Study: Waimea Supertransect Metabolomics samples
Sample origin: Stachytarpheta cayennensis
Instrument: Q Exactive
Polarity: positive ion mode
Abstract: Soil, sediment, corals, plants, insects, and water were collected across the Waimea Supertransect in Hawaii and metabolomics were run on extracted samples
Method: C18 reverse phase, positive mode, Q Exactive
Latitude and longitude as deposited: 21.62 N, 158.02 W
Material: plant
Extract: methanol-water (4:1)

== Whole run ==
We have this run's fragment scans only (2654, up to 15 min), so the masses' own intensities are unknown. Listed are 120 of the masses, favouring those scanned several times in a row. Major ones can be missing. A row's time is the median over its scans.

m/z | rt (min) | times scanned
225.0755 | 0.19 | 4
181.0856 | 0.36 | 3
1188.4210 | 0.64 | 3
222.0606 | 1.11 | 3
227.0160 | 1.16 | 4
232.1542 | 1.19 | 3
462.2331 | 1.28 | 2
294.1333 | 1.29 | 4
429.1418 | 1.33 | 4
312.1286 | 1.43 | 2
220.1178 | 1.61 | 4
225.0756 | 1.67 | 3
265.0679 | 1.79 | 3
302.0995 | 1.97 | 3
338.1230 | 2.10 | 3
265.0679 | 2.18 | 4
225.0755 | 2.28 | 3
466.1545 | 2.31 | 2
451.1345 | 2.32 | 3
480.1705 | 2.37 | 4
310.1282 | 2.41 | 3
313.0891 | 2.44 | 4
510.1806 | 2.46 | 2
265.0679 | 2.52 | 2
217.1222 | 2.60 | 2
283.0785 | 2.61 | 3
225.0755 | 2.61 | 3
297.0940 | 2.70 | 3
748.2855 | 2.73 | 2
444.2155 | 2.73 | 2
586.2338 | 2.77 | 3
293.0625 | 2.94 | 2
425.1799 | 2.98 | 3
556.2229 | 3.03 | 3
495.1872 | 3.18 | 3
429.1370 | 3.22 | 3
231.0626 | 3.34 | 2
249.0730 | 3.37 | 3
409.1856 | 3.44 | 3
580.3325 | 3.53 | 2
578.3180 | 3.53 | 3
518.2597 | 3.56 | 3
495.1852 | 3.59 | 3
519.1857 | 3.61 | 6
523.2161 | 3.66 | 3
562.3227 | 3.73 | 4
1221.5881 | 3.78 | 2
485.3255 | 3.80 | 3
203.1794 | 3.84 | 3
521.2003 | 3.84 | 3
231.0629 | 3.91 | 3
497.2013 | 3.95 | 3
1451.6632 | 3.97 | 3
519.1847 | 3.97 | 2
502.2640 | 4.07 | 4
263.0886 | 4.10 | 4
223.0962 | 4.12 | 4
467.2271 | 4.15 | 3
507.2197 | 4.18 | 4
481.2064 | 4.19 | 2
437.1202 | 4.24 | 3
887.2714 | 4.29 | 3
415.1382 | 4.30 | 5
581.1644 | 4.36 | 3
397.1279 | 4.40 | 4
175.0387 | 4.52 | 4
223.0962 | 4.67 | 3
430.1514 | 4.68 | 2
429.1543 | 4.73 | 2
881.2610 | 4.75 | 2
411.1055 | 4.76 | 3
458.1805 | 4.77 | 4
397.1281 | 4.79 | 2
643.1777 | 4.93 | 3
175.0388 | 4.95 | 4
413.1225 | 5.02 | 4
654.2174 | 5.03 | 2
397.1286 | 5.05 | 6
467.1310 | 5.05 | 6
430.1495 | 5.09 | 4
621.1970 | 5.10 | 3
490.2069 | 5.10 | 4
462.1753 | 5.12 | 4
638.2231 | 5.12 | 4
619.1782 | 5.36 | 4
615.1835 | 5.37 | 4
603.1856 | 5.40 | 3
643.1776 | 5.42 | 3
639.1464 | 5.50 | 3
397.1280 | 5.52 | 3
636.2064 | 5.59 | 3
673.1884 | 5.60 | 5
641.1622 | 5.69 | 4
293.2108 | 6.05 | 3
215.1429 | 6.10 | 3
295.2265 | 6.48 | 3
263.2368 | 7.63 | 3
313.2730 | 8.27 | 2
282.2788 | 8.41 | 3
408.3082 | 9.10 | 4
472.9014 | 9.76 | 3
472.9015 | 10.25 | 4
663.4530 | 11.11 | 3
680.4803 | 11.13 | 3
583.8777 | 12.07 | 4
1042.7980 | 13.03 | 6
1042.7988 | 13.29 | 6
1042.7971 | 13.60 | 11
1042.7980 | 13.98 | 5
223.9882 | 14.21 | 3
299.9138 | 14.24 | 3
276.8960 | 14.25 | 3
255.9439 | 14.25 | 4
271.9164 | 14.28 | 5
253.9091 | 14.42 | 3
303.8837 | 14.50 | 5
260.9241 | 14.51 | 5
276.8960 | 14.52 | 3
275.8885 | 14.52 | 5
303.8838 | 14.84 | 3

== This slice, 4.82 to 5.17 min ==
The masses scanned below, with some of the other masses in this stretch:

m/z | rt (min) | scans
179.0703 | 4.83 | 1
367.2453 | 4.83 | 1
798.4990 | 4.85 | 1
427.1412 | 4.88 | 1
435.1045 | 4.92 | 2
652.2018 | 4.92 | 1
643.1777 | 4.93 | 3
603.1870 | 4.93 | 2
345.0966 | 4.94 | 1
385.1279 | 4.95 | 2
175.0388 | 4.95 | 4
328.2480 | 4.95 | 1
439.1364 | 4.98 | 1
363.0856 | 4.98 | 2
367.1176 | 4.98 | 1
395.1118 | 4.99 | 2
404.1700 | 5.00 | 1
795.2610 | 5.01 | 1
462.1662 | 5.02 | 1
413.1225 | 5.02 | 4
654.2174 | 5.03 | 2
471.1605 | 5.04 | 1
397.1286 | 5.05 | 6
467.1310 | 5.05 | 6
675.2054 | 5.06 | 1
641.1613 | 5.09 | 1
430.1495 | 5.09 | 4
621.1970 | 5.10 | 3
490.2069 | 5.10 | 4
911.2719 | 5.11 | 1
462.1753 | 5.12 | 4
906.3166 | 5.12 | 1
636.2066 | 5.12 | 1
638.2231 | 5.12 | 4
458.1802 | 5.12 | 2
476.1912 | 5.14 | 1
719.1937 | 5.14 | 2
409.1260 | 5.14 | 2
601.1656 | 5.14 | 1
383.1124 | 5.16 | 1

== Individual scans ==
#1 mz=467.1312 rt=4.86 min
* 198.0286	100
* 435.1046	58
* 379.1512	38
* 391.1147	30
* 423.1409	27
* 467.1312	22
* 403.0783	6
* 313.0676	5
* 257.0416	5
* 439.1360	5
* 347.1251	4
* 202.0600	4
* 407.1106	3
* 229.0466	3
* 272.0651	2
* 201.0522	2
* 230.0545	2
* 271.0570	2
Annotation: Ion C23H24NaO9+, likely [M+Na]+ of C23H24O9; structure open. Estimated probability 0.95.
Assigned peaks: 198.0286 = C10H7NaO3+•; 257.0416 = C12H10NaO5+; 313.0676 = C15H14NaO6+; 347.1251 = C20H20NaO4+; 379.1512 = C21H24NaO5+ loss of C2O4; 391.1147 = C21H20NaO6+ loss of C2H4O3; 423.1409 = C22H24NaO7+ loss of CO2; 435.1046 = C22H20NaO8+ loss of CH4O; 439.1360 = C22H24NaO8+ loss of CO; 467.1312 = C23H24NaO9+ precursor

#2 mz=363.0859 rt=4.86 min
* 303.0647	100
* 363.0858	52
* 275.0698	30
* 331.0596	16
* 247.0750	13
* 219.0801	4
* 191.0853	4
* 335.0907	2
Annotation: Ion formula probably C21H15O6+. Estimated probability 0.81.
Assigned peaks: 247.0750 = C17H11O2+; 275.0698 = C18H11O3+ loss of C3H4O3; 303.0647 = C19H11O4+ loss of C2H4O2; 331.0596 = C20H11O5+ loss of CH4O; 363.0858 = C21H15O6+ precursor

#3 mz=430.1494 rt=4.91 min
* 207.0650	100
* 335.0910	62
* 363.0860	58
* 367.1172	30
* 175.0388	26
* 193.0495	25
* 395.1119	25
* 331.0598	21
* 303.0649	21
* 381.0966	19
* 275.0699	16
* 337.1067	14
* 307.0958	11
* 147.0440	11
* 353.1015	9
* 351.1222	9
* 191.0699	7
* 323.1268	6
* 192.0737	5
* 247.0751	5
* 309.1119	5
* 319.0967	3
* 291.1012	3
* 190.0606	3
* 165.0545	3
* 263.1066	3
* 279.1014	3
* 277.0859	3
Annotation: Composition C22H24NO8+; not identified further. Estimated probability 0.95.
Assigned peaks: 147.0440 = C9H7O2+; 175.0388 = C10H7O3+; 191.0699 = C11H11O3+; 193.0495 = C10H9O4+; 207.0650 = C11H11O4+; 247.0751 = C17H11O2+; 303.0649 = C19H11O4+; 307.0958 = C19H15O4+; 309.1119 = C19H17O4+; 331.0598 = C20H11O5+; 335.0910 = C20H15O5+; 337.1067 = C20H17O5+ loss of C2H7NO3; 351.1222 = C21H19O5+ loss of CH5NO3; 353.1015 = C20H17O6+ loss of C2H7NO2; 363.0860 = C21H15O6+; 367.1172 = C21H19O6+ loss of CH5NO2; 381.0966 = C21H17O7+; 395.1119 = C22H19O7+ loss of H2O + NH3

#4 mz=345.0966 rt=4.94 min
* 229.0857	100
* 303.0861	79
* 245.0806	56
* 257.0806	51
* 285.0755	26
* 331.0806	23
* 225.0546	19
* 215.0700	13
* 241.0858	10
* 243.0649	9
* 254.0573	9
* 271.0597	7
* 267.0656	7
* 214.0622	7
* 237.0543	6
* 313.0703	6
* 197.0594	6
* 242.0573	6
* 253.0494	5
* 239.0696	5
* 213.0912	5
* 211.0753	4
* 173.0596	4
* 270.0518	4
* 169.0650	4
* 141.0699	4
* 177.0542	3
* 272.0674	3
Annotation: Ion C18H17O7+, likely [M+H]+ of C18H16O7; structure open. Estimated probability 0.90.
Assigned peaks: 173.0596 = C11H9O2+; 197.0594 = C13H9O2+; 211.0753 = C14H11O2+; 213.0912 = C14H13O2+; 215.0700 = C13H11O3+; 225.0546 = C14H9O3+; 229.0857 = C14H13O3+; 237.0543 = C15H9O3+; 239.0696 = C15H11O3+; 241.0858 = C15H13O3+; 243.0649 = C14H11O4+; 245.0806 = C14H13O4+; 253.0494 = C15H9O4+ loss of C3H8O3; 257.0806 = C15H13O4+ loss of C3H4O3; 267.0656 = C16H11O4+ loss of C2H6O3; 271.0597 = C15H11O5+ loss of C3H6O2; 285.0755 = C16H13O5+ loss of C2H4O2; 303.0861 = C16H15O6+ loss of C2H2O; 313.0703 = C17H13O6+ loss of CH4O; 331.0806 = C17H15O7+ loss of CH2
Possible structures for C18H16O7 [M+H]+ (probability): 10% Trypacidin, COC(=O)C1=CC(=O)C=C(OC)C12Oc1cc(C)cc(OC)c1C2=O; 5% COC(=O)C12Oc3cc(C)cc(O)c3C(=O)C1=CC=CC2OC(C)=O; 3% COC(=O)c1c(O)cc2c(c1C)Oc1cc(OC)cc(C)c1C(=O)O2 (in silico); 82% other

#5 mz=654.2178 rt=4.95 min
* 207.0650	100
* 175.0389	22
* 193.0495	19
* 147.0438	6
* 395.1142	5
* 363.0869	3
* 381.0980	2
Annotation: Ion C33H36NO13+, likely [M+NH4]+ of C33H32O13; structure open. Estimated probability 0.93.
Assigned peaks: 147.0438 = C9H7O2+; 175.0389 = C10H7O3+; 193.0495 = C10H9O4+; 207.0650 = C11H11O4+; 395.1142 = C22H19O7+

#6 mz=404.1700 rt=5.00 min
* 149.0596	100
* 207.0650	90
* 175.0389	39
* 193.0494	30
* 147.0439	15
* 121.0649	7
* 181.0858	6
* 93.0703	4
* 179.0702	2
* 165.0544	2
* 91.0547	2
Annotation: Composition C21H26NO7+; not identified further. Estimated probability 0.99.
Assigned peaks: 93.0703 = C7H9+; 121.0649 = C8H9O+; 147.0439 = C9H7O2+; 149.0596 = C9H9O2+; 175.0389 = C10H7O3+; 181.0858 = C10H13O3+; 193.0494 = C10H9O4+; 207.0650 = C11H11O4+

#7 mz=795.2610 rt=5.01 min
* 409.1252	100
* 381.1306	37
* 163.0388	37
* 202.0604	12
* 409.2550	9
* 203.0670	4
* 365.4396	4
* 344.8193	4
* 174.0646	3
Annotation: Ion formula probably C42H44NaO14+. Estimated probability 0.67.
Assigned peaks: 163.0388 = C9H7O3+; 202.0604 = C10H11NaO3+•; 381.1306 = C20H22NaO6+; 409.1252 = C21H22NaO7+

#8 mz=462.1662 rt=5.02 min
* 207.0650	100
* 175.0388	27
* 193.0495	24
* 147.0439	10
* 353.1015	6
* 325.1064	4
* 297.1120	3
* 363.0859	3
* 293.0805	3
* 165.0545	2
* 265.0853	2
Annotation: Tentative formulas, best first: C25H24N3O6+ 0.16. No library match.

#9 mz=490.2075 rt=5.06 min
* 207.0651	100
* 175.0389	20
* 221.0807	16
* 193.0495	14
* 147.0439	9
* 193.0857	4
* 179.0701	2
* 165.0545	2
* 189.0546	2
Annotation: Ion formula probably C25H32NO9+. Estimated probability 0.51.
Assigned peaks: 147.0439 = C9H7O2+; 175.0389 = C10H7O3+; 193.0495 = C10H9O4+; 193.0857 = C11H13O3+; 207.0651 = C11H11O4+; 221.0807 = C12H13O4+

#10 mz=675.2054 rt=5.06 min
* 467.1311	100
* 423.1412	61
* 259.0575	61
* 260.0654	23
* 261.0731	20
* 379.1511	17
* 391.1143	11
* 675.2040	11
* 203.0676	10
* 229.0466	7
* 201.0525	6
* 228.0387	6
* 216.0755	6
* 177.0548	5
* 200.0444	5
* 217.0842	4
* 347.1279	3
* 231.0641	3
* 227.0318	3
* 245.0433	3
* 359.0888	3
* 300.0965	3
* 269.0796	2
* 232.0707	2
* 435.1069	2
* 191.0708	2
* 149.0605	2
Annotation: Ion C34H36NaO13+, likely [M+Na]+ of C34H36O13; structure open. Estimated probability 0.87.
Assigned peaks: 177.0548 = C10H9O3+; 201.0525 = C10H10NaO3+; 203.0676 = C10H12NaO3+; 217.0842 = C11H14NaO3+; 229.0466 = C11H10NaO4+; 259.0575 = C12H12NaO5+; 260.0654 = C12H13NaO5+•; 261.0731 = C12H14NaO5+; 379.1511 = C21H24NaO5+; 391.1143 = C21H20NaO6+; 423.1412 = C22H24NaO7+; 467.1311 = C23H24NaO9+; 675.2040 = C34H36NaO13+ precursor

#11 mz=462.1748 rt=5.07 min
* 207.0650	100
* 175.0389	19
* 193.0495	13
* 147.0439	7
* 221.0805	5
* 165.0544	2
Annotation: This mass peaks at the same time as that of scan 1, and the two masses fit one molecule, C23H24O9, as [M+Na]+ there and [M+NH4]+ here. The ion is then C23H28NO9+.
Assigned peaks: 147.0439 = C9H7O2+; 175.0389 = C10H7O3+; 193.0495 = C10H9O4+; 207.0650 = C11H11O4+; 221.0805 = C12H13O4+

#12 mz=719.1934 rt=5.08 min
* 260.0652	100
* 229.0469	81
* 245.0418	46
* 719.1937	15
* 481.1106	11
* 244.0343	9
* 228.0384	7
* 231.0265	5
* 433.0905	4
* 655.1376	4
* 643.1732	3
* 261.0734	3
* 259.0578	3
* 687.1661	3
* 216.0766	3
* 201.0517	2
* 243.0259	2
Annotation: Ion formula probably C35H36NaO15+. This ion alone may not settle the call. Estimated probability 0.71.
Assigned peaks: 229.0469 = C11H10NaO4+; 231.0265 = C10H8NaO5+; 245.0418 = C11H10NaO5+; 260.0652 = C12H13NaO5+•; 433.0905 = C22H18NaO8+; 481.1106 = C23H22NaO10+; 719.1937 = C35H36NaO15+ precursor

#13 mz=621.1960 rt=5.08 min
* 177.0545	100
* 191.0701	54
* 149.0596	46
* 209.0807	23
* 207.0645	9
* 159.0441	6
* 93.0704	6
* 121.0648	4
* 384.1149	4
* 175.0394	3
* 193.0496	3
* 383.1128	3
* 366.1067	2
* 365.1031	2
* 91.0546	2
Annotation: Ion C33H33O12+, likely [M+H]+ of C33H32O12; structure open. This ion alone may not settle the call. Estimated probability 0.85.
Assigned peaks: 93.0704 = C7H9+; 149.0596 = C9H9O2+; 159.0441 = C10H7O2+; 177.0545 = C10H9O3+; 191.0701 = C11H11O3+; 207.0645 = C11H11O4+; 209.0807 = C11H13O4+

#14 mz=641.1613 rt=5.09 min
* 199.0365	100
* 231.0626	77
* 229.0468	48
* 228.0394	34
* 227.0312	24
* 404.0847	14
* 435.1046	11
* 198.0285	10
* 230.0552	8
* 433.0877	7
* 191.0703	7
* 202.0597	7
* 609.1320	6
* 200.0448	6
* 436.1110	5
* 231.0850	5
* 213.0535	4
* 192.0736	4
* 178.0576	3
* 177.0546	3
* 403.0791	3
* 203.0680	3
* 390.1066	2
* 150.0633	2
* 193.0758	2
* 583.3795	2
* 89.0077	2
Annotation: Ion formula probably C33H30NaO12+. This ion alone may not settle the call. Estimated probability 0.67.
Assigned peaks: 191.0703 = C11H11O3+; 198.0285 = C10H7NaO3+•; 199.0365 = C10H8NaO3+; 227.0312 = C11H8NaO4+; 228.0394 = C11H9NaO4+•; 229.0468 = C11H10NaO4+; 231.0626 = C11H12NaO4+; 231.0850 = C8H16NaO6+; 435.1046 = C22H20NaO8+

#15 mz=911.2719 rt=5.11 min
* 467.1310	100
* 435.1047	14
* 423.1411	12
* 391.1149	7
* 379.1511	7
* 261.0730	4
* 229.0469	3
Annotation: This mass peaks at the same time as that of scan 1, and together they fit one molecule, C23H24O9, as [M+Na]+ there and [2M+Na]+ here. The ion is then C46H48NaO18+.
Assigned peaks: 379.1511 = C21H24NaO5+; 391.1149 = C21H20NaO6+; 423.1411 = C22H24NaO7+; 435.1047 = C22H20NaO8+; 467.1310 = C23H24NaO9+

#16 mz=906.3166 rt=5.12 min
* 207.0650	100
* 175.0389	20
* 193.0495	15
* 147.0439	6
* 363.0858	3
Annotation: Ion formula probably C46H52NO18+. This ion alone may not settle the call. Estimated probability 0.79.
Assigned peaks: 147.0439 = C9H7O2+; 175.0389 = C10H7O3+; 193.0495 = C10H9O4+; 207.0650 = C11H11O4+

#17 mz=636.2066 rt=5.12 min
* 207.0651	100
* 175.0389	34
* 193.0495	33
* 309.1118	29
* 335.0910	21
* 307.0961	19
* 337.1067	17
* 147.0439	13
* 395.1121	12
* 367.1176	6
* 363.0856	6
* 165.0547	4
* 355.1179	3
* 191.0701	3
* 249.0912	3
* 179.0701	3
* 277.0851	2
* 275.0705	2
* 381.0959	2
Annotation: Ion formula probably C33H34NO12+. Estimated probability 0.78.
Assigned peaks: 147.0439 = C9H7O2+; 165.0547 = C9H9O3+; 175.0389 = C10H7O3+; 193.0495 = C10H9O4+; 207.0651 = C11H11O4+; 307.0961 = C19H15O4+; 309.1118 = C19H17O4+; 335.0910 = C20H15O5+; 337.1067 = C20H17O5+; 363.0856 = C21H15O6+; 367.1176 = C21H19O6+; 395.1121 = C22H19O7+

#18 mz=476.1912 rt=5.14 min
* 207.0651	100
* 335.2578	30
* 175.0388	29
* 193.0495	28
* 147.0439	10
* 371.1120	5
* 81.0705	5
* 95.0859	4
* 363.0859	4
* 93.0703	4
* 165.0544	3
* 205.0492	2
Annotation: Ion formula probably C24H30NO9+. This ion alone may not settle the call. Estimated probability 0.61.
Assigned peaks: 81.0705 = C6H9+; 95.0859 = C7H11+; 147.0439 = C9H7O2+; 175.0388 = C10H7O3+; 193.0495 = C10H9O4+; 207.0651 = C11H11O4+; 371.1120 = C20H19O7+

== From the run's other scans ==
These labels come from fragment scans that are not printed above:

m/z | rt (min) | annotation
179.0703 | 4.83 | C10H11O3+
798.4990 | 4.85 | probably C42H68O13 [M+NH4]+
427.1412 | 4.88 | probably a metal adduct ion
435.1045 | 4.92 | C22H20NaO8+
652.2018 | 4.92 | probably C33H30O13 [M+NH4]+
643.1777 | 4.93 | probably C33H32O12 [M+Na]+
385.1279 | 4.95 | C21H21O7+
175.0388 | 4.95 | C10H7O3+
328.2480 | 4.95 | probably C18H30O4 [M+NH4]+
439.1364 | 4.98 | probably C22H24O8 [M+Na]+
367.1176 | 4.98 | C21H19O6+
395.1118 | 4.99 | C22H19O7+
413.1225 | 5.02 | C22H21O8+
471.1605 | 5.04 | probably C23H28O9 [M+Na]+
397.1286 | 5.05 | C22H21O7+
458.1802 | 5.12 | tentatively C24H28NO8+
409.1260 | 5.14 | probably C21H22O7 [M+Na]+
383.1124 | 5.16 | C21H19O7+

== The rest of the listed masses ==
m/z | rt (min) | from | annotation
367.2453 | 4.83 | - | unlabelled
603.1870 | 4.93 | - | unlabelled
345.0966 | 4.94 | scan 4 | probably C18H16O7 [M+H]+
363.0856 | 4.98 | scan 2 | tentatively C21H15O6+
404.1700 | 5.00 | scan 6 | C21H26NO7+
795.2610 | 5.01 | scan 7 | tentatively C42H44NaO14+
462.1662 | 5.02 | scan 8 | unlabelled
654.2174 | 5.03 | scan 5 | probably C33H32O13 [M+NH4]+
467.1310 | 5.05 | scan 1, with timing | probably [M+Na]+ of the molecule that gives 462.1753 (C23H24O9)
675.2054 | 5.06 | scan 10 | probably C34H36O13 [M+Na]+
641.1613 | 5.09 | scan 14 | tentatively C33H30NaO12+
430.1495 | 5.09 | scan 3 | C22H24NO8+
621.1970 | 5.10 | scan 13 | probably C33H32O12 [M+H]+
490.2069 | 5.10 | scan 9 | tentatively C25H32NO9+
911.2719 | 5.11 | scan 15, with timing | probably [2M+Na]+ of the molecule that gives 462.1753 (C23H24O9)
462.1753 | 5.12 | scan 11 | probably C23H24O9 [M+NH4]+
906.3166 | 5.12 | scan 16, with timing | probably [2M+NH4]+ of the molecule that gives 462.1753 (C23H24O9)
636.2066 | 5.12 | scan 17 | tentatively C33H34NO12+
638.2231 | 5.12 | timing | probably [M+NH4]+ of the molecule that gives 621.1970 (C33H32O12)
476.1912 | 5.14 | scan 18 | tentatively C24H30NO9+
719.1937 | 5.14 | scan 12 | tentatively C35H36NaO15+
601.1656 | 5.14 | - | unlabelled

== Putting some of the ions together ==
- At 5.10 min, 2 masses probably come from one molecule, C33H32O12: 621.1970 [M+H]+ and 638.2231 [M+NH4]+.
- At 5.12 min, 4 masses probably come from one molecule, C23H24O9: 462.1753 [M+NH4]+, 467.1310 [M+Na]+, 911.2719 [2M+Na]+ and 906.3166 [2M+NH4]+.